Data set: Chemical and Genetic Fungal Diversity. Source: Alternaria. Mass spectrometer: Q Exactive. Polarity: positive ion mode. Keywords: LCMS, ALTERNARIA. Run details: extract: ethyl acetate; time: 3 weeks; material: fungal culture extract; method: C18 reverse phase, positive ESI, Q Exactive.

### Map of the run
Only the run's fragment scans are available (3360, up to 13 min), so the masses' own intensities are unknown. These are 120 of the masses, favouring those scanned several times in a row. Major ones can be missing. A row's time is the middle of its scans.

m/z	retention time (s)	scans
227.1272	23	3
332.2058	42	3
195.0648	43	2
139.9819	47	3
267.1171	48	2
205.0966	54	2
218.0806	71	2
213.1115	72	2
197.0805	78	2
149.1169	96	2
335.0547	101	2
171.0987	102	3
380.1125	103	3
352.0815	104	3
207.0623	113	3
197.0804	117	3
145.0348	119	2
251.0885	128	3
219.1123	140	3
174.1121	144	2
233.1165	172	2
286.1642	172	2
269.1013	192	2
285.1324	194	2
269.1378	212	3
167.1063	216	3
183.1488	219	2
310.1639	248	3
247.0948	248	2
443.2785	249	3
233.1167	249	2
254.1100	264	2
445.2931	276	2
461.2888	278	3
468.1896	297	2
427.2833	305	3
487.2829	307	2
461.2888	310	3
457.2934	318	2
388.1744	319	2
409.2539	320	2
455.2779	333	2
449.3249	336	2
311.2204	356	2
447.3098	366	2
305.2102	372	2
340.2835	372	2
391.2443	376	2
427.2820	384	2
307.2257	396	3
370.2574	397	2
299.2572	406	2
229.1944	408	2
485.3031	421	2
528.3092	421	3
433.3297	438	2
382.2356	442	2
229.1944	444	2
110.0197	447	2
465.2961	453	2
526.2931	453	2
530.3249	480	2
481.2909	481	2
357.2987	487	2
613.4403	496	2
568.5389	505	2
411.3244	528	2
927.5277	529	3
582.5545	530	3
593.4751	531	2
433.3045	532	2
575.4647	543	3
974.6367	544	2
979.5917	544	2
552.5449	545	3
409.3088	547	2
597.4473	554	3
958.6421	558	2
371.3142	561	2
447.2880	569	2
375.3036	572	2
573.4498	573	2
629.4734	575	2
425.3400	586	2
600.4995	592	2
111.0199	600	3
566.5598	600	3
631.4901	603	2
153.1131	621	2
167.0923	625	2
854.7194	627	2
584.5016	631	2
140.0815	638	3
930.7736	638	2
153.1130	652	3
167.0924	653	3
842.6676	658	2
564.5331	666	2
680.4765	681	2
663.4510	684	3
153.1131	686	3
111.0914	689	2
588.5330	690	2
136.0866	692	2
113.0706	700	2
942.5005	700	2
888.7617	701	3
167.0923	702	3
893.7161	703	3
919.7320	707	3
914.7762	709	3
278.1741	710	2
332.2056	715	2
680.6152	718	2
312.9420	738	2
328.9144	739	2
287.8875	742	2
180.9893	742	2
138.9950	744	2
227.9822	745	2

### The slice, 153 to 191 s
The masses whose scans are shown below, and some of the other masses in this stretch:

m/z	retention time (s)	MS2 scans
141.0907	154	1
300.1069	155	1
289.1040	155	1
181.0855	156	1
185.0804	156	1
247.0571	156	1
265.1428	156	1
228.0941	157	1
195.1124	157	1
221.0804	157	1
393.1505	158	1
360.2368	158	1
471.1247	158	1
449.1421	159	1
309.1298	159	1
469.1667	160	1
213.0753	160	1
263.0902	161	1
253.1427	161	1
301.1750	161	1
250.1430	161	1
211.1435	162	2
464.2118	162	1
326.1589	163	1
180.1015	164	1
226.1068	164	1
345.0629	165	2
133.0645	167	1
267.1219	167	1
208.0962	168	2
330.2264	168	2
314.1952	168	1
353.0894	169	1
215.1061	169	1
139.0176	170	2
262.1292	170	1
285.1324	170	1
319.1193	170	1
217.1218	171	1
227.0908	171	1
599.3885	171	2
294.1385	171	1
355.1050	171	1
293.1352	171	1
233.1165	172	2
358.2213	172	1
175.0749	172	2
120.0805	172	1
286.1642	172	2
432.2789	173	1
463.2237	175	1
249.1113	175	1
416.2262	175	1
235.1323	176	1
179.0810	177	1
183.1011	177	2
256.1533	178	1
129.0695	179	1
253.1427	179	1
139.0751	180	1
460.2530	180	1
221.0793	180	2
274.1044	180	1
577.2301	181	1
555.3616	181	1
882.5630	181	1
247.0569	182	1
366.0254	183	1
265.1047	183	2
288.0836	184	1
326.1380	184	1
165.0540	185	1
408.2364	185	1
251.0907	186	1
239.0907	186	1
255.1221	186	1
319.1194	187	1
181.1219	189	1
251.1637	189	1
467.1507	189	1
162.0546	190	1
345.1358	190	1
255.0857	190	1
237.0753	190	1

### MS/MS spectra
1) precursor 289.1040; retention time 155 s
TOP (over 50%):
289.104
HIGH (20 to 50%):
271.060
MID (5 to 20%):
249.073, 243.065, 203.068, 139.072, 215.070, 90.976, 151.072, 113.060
Ion formula probably C14H18NaO5+. This scan alone may not settle the call.
Peak formulas, by exact mass:
  289.104 = C14H18NaO5+ precursor
  249.073 = C11H14NaO5+ (loss of C3H4)
  215.070 = C13H11O3+
  203.068 = C10H12NaO3+ (loss of C4H6O2)
  151.072 = C7H12NaO2+
  139.072 = C6H12NaO2+
  113.060 = C6H9O2+

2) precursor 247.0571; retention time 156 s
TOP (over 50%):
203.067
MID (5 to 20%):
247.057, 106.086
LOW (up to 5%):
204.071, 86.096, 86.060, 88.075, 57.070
Ion formula probably C11H12NaO5+.
Peak formulas, by exact mass:
  247.057 = C11H12NaO5+ precursor
  203.067 = C10H12NaO3+ (loss of CO2)

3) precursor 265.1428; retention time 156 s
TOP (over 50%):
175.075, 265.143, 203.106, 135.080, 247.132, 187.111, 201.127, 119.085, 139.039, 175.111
Mass differences fit H2O to 247.132, CH2O2 + H2O to 201.127, C6H10O4 to 119.085. Low-mass fragments fit 139.039 C7H7O3+, 135.080 C9H11O+, 119.085 C9H11+.

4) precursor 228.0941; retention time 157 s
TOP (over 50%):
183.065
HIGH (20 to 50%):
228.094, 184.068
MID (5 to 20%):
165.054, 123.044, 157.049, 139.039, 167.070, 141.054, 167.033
Ion C11H15O5+, likely [M+H]+ of C11H14O5; structure open. The selected precursor is its M+1 isotope peak.

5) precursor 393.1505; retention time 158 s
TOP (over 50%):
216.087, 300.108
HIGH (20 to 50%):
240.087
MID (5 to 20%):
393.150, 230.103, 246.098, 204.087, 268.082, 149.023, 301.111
[M+H]+ of C16H20N6O6; best candidate, uncertain: COC(=O)NC(C(=O)OC)C(O)Cc1c(C)nc2n(C)c3nc[nH]c3c(=O)n12. Class: Carboxylic acids and derivatives.
Ranked candidates for C16H20N6O6 [M+H]+:
  COC(=O)NC(C(=O)OC)C(O)Cc1c(C)nc2n(C)c3nc[nH]c3c(=O)n12 (0.67)
  COC(=O)NC(CC(O)c1c(C)nc2n(C)c3nc[nH]c3c(=O)n12)C(=O)OC (in silico) (0.03)
  not listed (0.30)
Peak formulas, by exact mass:
  393.150 = C16H21N6O6+ precursor
  300.108 = C14H14N5O3+ (loss of C2H7NO3)
  268.082 = C13H10N5O2+
  246.098 = C11H12N5O2+
  240.087 = C12H10N5O+
  230.103 = C11H12N5O+
  216.087 = C10H10N5O+
  204.087 = C9H10N5O+
  149.023 = C8H5O3+

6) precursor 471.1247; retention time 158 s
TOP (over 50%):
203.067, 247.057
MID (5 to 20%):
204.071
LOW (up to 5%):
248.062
Ion formula probably C22H24NaO10+. This ion alone may not settle the call.
Peak formulas, by exact mass:
  247.057 = C11H12NaO5+
  203.067 = C10H12NaO3+

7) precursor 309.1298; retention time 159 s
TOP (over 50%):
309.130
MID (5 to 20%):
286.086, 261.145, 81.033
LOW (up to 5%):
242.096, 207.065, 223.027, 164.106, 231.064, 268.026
Ion formula probably C14H22NaO6+. This ion alone may not settle the call.

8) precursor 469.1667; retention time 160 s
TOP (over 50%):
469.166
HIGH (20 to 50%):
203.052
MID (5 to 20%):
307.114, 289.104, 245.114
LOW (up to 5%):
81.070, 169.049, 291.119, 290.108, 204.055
Ion C20H30NaO11+, likely [M+Na]+ of C20H30O11; structure open.
Peak formulas, by exact mass:
  469.166 = C20H30NaO11+ precursor
  307.114 = C14H20NaO6+
  291.119 = C14H20NaO5+
  289.104 = C14H18NaO5+
  245.114 = C13H18NaO3+
  203.052 = C6H12NaO6+
  169.049 = C8H9O4+
  81.070 = C6H9+

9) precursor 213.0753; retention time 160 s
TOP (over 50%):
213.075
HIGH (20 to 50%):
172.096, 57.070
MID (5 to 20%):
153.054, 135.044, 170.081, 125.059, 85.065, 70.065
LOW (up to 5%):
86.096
Mass differences fit C2H4O2 to 153.054. Low-mass fragments fit 153.054 C8H9O3+, 125.059 C7H9O2+, 85.065 C5H9O+, 70.065 C4H8N+, 57.070 C4H9+.

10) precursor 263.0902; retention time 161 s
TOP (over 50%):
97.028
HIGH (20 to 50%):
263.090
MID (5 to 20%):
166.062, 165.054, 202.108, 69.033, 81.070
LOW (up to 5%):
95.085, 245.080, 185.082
Ion formula probably C14H15O5+. This scan alone may not settle the call.
Peak formulas, by exact mass:
  263.090 = C14H15O5+ precursor
  245.080 = C14H13O4+ (loss of H2O)
  166.062 = C9H10O3+•
  165.054 = C9H9O3+ (loss of C5H6O2)
  97.028 = C5H5O2+
  95.085 = C7H11+
  81.070 = C6H9+
  69.033 = C4H5O+

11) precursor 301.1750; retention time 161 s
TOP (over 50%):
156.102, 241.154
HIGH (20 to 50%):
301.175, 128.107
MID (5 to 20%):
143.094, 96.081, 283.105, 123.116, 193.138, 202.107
Mass differences fit C2H4O2 to 241.154. Low-mass fragments fit 156.102 C8H14NO2+, 128.107 C7H14NO+, 123.116 C9H15+, 96.081 C6H10N+. Tentative formulas, best first: C14H25N2O5+, score 0.44.

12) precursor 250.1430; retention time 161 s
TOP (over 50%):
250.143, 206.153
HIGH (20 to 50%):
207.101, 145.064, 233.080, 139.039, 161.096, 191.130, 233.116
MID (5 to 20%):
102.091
Ion formula C14H20NO3+; adduct and structure open.
Peak formulas, by exact mass:
  250.143 = C14H20NO3+ precursor
  233.116 = C14H17O3+ (loss of NH3)
  207.101 = C12H15O3+ (loss of C2H5N)
  206.153 = C13H20NO+ (loss of CO2)
  191.130 = C12H17NO+•
  161.096 = C11H13O+ (loss of C3H7NO2)
  145.064 = C10H9O+
  139.039 = C7H7O3+

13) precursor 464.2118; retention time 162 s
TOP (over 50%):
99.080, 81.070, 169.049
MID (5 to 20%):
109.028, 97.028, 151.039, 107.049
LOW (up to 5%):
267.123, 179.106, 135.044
Comes out with scan 8, and together they fit one molecule, C20H30O11, as [M+Na]+ there and [M+NH4]+ here. So this ion is probably C20H34NO11+.
Peak formulas, by exact mass:
  169.049 = C8H9O4+
  151.039 = C8H7O3+
  109.028 = C6H5O2+
  107.049 = C7H7O+
  99.080 = C6H11O+
  97.028 = C5H5O2+
  81.070 = C6H9+

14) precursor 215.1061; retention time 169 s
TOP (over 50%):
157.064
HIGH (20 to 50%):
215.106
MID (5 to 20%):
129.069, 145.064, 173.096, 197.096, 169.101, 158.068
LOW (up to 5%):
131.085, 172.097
Ion formula C14H15O2+; adduct and structure open.
Peak formulas, by exact mass:
  215.106 = C14H15O2+ precursor
  197.096 = C14H13O+ (loss of H2O)
  173.096 = C12H13O+ (loss of C2H2O)
  169.101 = C13H13+ (loss of CH2O2)
  157.064 = C11H9O+ (loss of C3H6O)
  145.064 = C10H9O+ (loss of C4H6O)
  131.085 = C10H11+ (loss of C4H4O2)
  129.069 = C10H9+ (loss of C4H6O2)

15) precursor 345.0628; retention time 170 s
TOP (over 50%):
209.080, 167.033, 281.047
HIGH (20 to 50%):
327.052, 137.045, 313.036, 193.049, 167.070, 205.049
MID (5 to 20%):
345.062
Ion C14H17O8S+, likely [M+H]+ of C14H16O8S; structure open.
Peak formulas, by exact mass:
  345.062 = C14H17O8S+ precursor
  327.052 = C14H15O7S+ (loss of H2O)
  313.036 = C13H13O7S+ (loss of CH4O)
  281.047 = C13H13O5S+ (loss of CH2O2 + H2O)
  209.080 = C11H13O4+
  205.049 = C11H9O4+
  193.049 = C10H9O4+
  167.070 = C9H11O3+
  167.033 = C8H7O4+

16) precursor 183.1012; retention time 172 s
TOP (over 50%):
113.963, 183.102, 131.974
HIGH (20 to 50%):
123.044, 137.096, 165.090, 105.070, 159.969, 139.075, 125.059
Ion C10H15O3+, likely [M+H]+ of C10H14O3; structure open.
Peak formulas, by exact mass:
  183.102 = C10H15O3+ precursor
  165.090 = C10H13O2+ (loss of H2O)
  139.075 = C8H11O2+ (loss of C2H4O)
  137.096 = C9H13O+ (loss of CH2O2)
  125.059 = C7H9O2+ (loss of C3H6O)
  123.044 = C7H7O2+ (loss of C3H8O)
  105.070 = C8H9+ (loss of C2H6O3)

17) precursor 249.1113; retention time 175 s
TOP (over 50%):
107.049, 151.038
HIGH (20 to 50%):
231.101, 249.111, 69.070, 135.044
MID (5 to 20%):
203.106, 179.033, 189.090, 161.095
Ion formula C14H17O4+; adduct and structure open.
Peak formulas, by exact mass:
  249.111 = C14H17O4+ precursor
  231.101 = C14H15O3+ (loss of H2O)
  203.106 = C13H15O2+ (loss of CH2O2)
  189.090 = C12H13O2+ (loss of C2H4O2)
  179.033 = C9H7O4+ (loss of C5H10)
  161.095 = C11H13O+ (loss of C3H4O3)
  151.038 = C8H7O3+ (loss of C6H10O)
  135.044 = C8H7O2+
  107.049 = C7H7O+
  69.070 = C5H9+

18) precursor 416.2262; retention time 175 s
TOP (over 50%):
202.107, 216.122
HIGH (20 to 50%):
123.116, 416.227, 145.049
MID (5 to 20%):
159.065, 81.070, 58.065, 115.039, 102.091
Ion C20H34NO8+, likely [M+H]+ of C20H33NO8; structure open.
Peak formulas, by exact mass:
  416.227 = C20H34NO8+ precursor
  216.122 = C10H18NO4+
  202.107 = C9H16NO4+
  159.065 = C7H11O4+
  145.049 = C6H9O4+
  123.116 = C9H15+
  115.039 = C5H7O3+
  102.091 = C5H12NO+
  81.070 = C6H9+
  58.065 = C3H8N+

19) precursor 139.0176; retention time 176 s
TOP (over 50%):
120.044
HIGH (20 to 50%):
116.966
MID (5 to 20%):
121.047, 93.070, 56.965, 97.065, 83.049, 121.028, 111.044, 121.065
Not annotated.

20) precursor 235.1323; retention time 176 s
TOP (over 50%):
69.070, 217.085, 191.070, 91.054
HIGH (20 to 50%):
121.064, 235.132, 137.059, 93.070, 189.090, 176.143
Ion formula C14H19O3+; adduct and structure open.
Peak formulas, by exact mass:
  235.132 = C14H19O3+ precursor
  191.070 = C11H11O3+ (loss of C3H8)
  189.090 = C12H13O2+ (loss of C2H6O)
  137.059 = C8H9O2+ (loss of C6H10O)
  121.064 = C8H9O+
  93.070 = C7H9+
  91.054 = C7H7+
  69.070 = C5H9+

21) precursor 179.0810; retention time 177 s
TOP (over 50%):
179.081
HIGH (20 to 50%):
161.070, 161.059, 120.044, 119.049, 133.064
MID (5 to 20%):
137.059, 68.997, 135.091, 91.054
Ion formula C9H11N2O2+; adduct and structure open.
Peak formulas, by exact mass:
  179.081 = C9H11N2O2+ precursor
  161.070 = C9H9N2O+ (loss of H2O)
  137.059 = C8H9O2+ (loss of CH2N2)
  135.091 = C8H11N2+ (loss of CO2)
  120.044 = C7H6NO+ (loss of C2H5NO)
  119.049 = C8H7O+ (loss of CH4N2O)
  91.054 = C7H7+ (loss of C2H4N2O2)
  68.997 = C3HO2+

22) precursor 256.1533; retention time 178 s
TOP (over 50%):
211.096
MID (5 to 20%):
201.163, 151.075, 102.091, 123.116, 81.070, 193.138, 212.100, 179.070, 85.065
Ion C13H22NO4+, likely [M+NH4]+ of C13H18O4; structure open. This scan alone may not settle the call.
Peak formulas, by exact mass:
  211.096 = C11H15O4+ (loss of C2H7N)
  179.070 = C10H11O3+
  151.075 = C9H11O2+
  123.116 = C9H15+
  85.065 = C5H9O+
  81.070 = C6H9+

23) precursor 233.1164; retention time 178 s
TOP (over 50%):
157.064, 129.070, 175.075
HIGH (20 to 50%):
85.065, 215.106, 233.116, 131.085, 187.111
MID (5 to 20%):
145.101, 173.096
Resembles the [M+H-2H2O]+ spectrum of Dihydroartemisinin (CC1CCC2C(C)C(O)OC3OC4(C)CCC1C32OO4, m/z 249.1485); the precursor differs by -CH4. That gives C14H17O3+. The link is tentative.
Peak formulas, by exact mass:
  233.116 = C14H17O3+ precursor
  215.106 = C14H15O2+ (loss of H2O)
  187.111 = C13H15O+ (loss of CH2O2)
  175.075 = C11H11O2+ (loss of C3H6O)
  173.096 = C12H13O+ (loss of C2H4O2)
  157.064 = C11H9O+ (loss of C3H8O2)
  145.101 = C11H13+ (loss of C3H4O3)
  131.085 = C10H11+
  129.070 = C10H9+

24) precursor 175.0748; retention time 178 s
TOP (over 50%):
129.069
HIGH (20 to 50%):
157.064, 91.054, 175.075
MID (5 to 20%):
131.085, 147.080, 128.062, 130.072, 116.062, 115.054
Ion formula C11H11O2+; adduct and structure open.
Peak formulas, by exact mass:
  175.075 = C11H11O2+ precursor
  157.064 = C11H9O+ (loss of H2O)
  147.080 = C10H11O+ (loss of CO)
  131.085 = C10H11+ (loss of CO2)
  129.069 = C10H9+ (loss of CH2O2)
  115.054 = C9H7+ (loss of C2H4O2)
  91.054 = C7H7+ (loss of C4H4O2)

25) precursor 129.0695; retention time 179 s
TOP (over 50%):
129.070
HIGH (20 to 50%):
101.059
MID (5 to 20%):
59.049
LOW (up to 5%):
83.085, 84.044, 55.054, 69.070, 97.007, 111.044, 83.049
Ion formula probably C10H9+.

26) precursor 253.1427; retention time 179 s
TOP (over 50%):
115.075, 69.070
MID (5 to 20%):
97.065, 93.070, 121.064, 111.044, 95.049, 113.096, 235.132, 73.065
Ion formula C14H21O4+; adduct and structure open.
Peak formulas, by exact mass:
  235.132 = C14H19O3+ (loss of H2O)
  121.064 = C8H9O+
  115.075 = C6H11O2+
  113.096 = C7H13O+
  111.044 = C6H7O2+
  97.065 = C6H9O+
  95.049 = C6H7O+
  93.070 = C7H9+
  73.065 = C4H9O+
  69.070 = C5H9+

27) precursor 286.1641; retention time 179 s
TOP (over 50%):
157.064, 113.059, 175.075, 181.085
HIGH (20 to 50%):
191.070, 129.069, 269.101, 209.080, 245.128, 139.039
Ion C14H24NO5+, likely [M+NH4]+ of C14H20O5; structure open.
Peak formulas, by exact mass:
  209.080 = C11H13O4+
  191.070 = C11H11O3+
  181.085 = C10H13O3+
  175.075 = C11H11O2+
  157.064 = C11H9O+
  139.039 = C7H7O3+
  129.069 = C10H9+
  113.059 = C6H9O2+

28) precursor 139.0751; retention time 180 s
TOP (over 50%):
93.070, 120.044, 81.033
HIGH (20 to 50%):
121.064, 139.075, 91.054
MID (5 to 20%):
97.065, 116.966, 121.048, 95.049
Ion formula C8H11O2+; adduct and structure open.
Peak formulas, by exact mass:
  139.075 = C8H11O2+ precursor
  121.064 = C8H9O+ (loss of H2O)
  97.065 = C6H9O+ (loss of C2H2O)
  95.049 = C6H7O+ (loss of C2H4O)
  93.070 = C7H9+ (loss of CH2O2)
  91.054 = C7H7+ (loss of CH4O2)
  81.033 = C5H5O+ (loss of C3H6O)

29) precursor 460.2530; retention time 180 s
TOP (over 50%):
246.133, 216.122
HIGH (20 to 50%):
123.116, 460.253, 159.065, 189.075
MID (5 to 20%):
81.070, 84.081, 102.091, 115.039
Ion C22H38NO9+, likely [M+H]+ of C22H37NO9; structure open.
Ranked candidates for C22H37NO9 [M+H]+:
  COC(=O)CCC(=O)OC1CC(C)(C)N(CCOC(=O)CCC(=O)OCCO)C(C)(C)C1 (in silico) (0.20)
  not listed (0.80)
Peak formulas, by exact mass:
  460.253 = C22H38NO9+ precursor
  246.133 = C11H20NO5+
  216.122 = C10H18NO4+
  189.075 = C8H13O5+
  159.065 = C7H11O4+
  123.116 = C9H15+
  115.039 = C5H7O3+
  102.091 = C5H12NO+
  84.081 = C5H10N+
  81.070 = C6H9+

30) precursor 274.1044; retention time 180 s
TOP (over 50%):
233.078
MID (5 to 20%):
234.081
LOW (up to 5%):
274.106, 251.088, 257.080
Ion C13H17NNaO4+, likely [M+Na]+ of C13H17NO4; structure open. This ion alone may not settle the call.
Peak formulas, by exact mass:
  274.106 = C13H17NNaO4+ precursor
  233.078 = C11H14NaO4+ (loss of C2H3N)

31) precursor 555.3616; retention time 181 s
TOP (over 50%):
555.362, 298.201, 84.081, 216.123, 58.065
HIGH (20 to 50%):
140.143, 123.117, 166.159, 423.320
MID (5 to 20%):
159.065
Ion C29H51N2O8+, likely [M+H]+ of C29H50N2O8; structure open.
Peak formulas, by exact mass:
  555.362 = C29H51N2O8+ precursor
  423.320 = C24H43N2O4+
  298.201 = C16H28NO4+
  216.123 = C10H18NO4+
  166.159 = C11H20N+
  159.065 = C7H11O4+
  140.143 = C9H18N+
  123.117 = C9H15+
  84.081 = C5H10N+
  58.065 = C3H8N+

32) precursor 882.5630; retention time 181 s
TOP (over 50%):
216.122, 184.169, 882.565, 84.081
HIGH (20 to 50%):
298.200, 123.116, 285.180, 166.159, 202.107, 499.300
Low-mass fragments fit 166.159 C11H20N+, 123.116 C9H15+, 84.081 C5H10N+. Often a marker: 84.081 (lysine or pipecolate immonium); isomers are possible.

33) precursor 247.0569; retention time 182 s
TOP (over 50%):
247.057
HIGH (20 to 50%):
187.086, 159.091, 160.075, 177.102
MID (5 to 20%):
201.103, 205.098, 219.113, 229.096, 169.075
Ion formula C11H12NaO5+; adduct and structure open. This ion alone may not settle the call.

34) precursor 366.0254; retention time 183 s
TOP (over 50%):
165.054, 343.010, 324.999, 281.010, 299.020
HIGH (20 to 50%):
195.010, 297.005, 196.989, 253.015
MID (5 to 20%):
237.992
Unknown.

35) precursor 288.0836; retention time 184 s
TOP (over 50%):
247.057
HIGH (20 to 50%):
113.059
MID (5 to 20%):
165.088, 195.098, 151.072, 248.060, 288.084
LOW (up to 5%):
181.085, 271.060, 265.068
Ion C13H15NNaO5+, likely [M+Na]+ of C13H15NO5; structure open. This scan alone may not settle the call.
Ranked candidates for C13H15NO5 [M+Na]+:
  CC(=O)NC(C(=O)O)C(OC(C)=O)c1ccccc1 (in silico) (0.10)
  not listed (0.90)
Peak formulas, by exact mass:
  288.084 = C13H15NNaO5+ precursor
  247.057 = C11H12NaO5+ (loss of C2H3N)
  181.085 = C10H13O3+
  151.072 = C7H12NaO2+
  113.059 = C6H9O2+

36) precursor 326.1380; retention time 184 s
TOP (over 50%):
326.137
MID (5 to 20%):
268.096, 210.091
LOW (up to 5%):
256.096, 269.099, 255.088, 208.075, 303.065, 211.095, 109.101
Ion formula probably C19H20NO4+.
Peak formulas, by exact mass:
  326.137 = C19H20NO4+ precursor
  268.096 = C16H14NO3+ (loss of C3H6O)
  256.096 = C15H14NO3+ (loss of C4H6O)
  210.091 = C14H12NO+
  208.075 = C14H10NO+
  109.101 = C8H13+

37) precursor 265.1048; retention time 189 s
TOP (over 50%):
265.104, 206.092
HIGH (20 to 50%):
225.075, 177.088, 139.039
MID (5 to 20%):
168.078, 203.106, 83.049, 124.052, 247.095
Ion formula probably C12H18NaO5+. This ion alone may not settle the call.
Peak formulas, by exact mass:
  265.104 = C12H18NaO5+ precursor
  177.088 = C9H14NaO2+ (loss of C3H4O3)
  168.078 = C9H12O3+•
  139.039 = C7H7O3+
  124.052 = C7H8O2+•
  83.049 = C5H7O+

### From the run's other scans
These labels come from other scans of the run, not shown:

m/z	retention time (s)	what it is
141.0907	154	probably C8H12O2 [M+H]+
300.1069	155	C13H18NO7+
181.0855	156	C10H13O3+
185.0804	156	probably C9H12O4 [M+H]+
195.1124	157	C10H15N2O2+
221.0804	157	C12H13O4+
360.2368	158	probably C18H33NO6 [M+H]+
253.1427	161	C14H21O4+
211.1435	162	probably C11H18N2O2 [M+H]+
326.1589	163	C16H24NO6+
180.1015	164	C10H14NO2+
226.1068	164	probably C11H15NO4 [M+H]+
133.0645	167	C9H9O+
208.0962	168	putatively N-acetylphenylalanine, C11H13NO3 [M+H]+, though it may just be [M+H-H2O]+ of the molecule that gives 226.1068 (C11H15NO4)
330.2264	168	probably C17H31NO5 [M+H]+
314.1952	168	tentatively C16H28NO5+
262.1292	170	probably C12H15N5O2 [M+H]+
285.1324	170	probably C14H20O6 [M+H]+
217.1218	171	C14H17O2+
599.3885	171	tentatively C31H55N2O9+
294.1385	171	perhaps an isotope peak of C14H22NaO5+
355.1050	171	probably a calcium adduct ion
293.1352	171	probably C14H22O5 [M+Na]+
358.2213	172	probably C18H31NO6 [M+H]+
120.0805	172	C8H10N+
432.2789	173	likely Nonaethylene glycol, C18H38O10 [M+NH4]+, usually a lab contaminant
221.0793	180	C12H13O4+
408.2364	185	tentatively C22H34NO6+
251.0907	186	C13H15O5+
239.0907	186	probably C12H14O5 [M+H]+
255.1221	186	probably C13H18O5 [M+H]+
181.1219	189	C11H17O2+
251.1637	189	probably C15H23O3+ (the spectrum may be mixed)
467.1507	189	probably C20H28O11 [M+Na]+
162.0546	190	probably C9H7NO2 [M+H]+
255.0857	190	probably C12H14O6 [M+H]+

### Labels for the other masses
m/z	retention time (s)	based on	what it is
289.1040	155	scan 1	tentatively C14H18NaO5+
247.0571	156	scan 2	tentatively C11H12NaO5+
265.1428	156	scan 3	unassigned
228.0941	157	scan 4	perhaps an isotope peak of C11H15O5+
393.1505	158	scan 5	tentatively COC(=O)NC(C(=O)OC)C(O)Cc1c(C)nc2n(C)c3nc[nH]c3c(=O)n12, C16H20N6O6 [M+H]+
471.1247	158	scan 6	tentatively C22H24NaO10+
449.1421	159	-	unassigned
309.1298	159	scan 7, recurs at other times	tentatively C14H22NaO6+ (perhaps background, or a peak's tail)
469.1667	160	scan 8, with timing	probably [M+Na]+ of the molecule that gives 464.2118 (C20H30O11)
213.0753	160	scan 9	unassigned
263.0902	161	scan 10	tentatively C14H15O5+
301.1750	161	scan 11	unassigned
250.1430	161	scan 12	C14H20NO3+
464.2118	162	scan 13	probably C20H30O11 [M+NH4]+
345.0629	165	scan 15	probably C14H16O8S [M+H]+
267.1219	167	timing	probably [M+H-H2O]+ of the molecule that gives 285.1324 (C14H20O6)
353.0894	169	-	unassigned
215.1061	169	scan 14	C14H15O2+
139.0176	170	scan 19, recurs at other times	unassigned (perhaps background, or a peak's tail)
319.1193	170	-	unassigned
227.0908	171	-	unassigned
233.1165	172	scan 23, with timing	probably [M+H-2H2O]+ of the molecule that gives 286.1642 (C14H20O5)
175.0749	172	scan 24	C11H11O2+
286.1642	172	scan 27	probably C14H20O5 [M+NH4]+
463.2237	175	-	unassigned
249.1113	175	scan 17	C14H17O4+
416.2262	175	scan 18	probably C20H33NO8 [M+H]+
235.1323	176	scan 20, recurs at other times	C14H19O3+ (perhaps background, or a peak's tail)
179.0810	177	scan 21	C9H11N2O2+
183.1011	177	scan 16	probably C10H14O3 [M+H]+
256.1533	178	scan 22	probably C13H18O4 [M+NH4]+
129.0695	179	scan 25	tentatively C10H9+
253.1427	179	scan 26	C14H21O4+
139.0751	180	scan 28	C8H11O2+
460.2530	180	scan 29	probably C22H37NO9 [M+H]+
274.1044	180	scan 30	probably C13H17NO4 [M+Na]+
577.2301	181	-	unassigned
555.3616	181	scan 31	probably C29H50N2O8 [M+H]+
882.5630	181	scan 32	unassigned
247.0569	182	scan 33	probably C11H12NaO5+
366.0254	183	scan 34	unassigned
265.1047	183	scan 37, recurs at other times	tentatively C12H18NaO5+ (perhaps background, or a peak's tail)
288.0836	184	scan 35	probably C13H15NO5 [M+Na]+
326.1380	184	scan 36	tentatively C19H20NO4+
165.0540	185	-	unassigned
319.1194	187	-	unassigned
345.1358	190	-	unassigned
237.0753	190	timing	probably [M+H-H2O]+ of the molecule that gives 255.0857 (C12H14O6)

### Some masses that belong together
- At 162 s, 2 masses probably come from one molecule, C20H30O11: 464.2118 [M+NH4]+ and 469.1667 [M+Na]+.
- At 170 s, 2 masses probably come from one molecule, C14H20O6: 285.1324 [M+H]+ and 267.1219 [M+H-H2O]+.
- At 172 s, 2 masses probably come from one molecule, C14H20O5: 286.1642 [M+NH4]+ and 233.1165 [M+H-2H2O]+.
- At 190 s, 2 masses probably come from one molecule, C12H14O6: 255.0857 [M+H]+ and 237.0753 [M+H-H2O]+.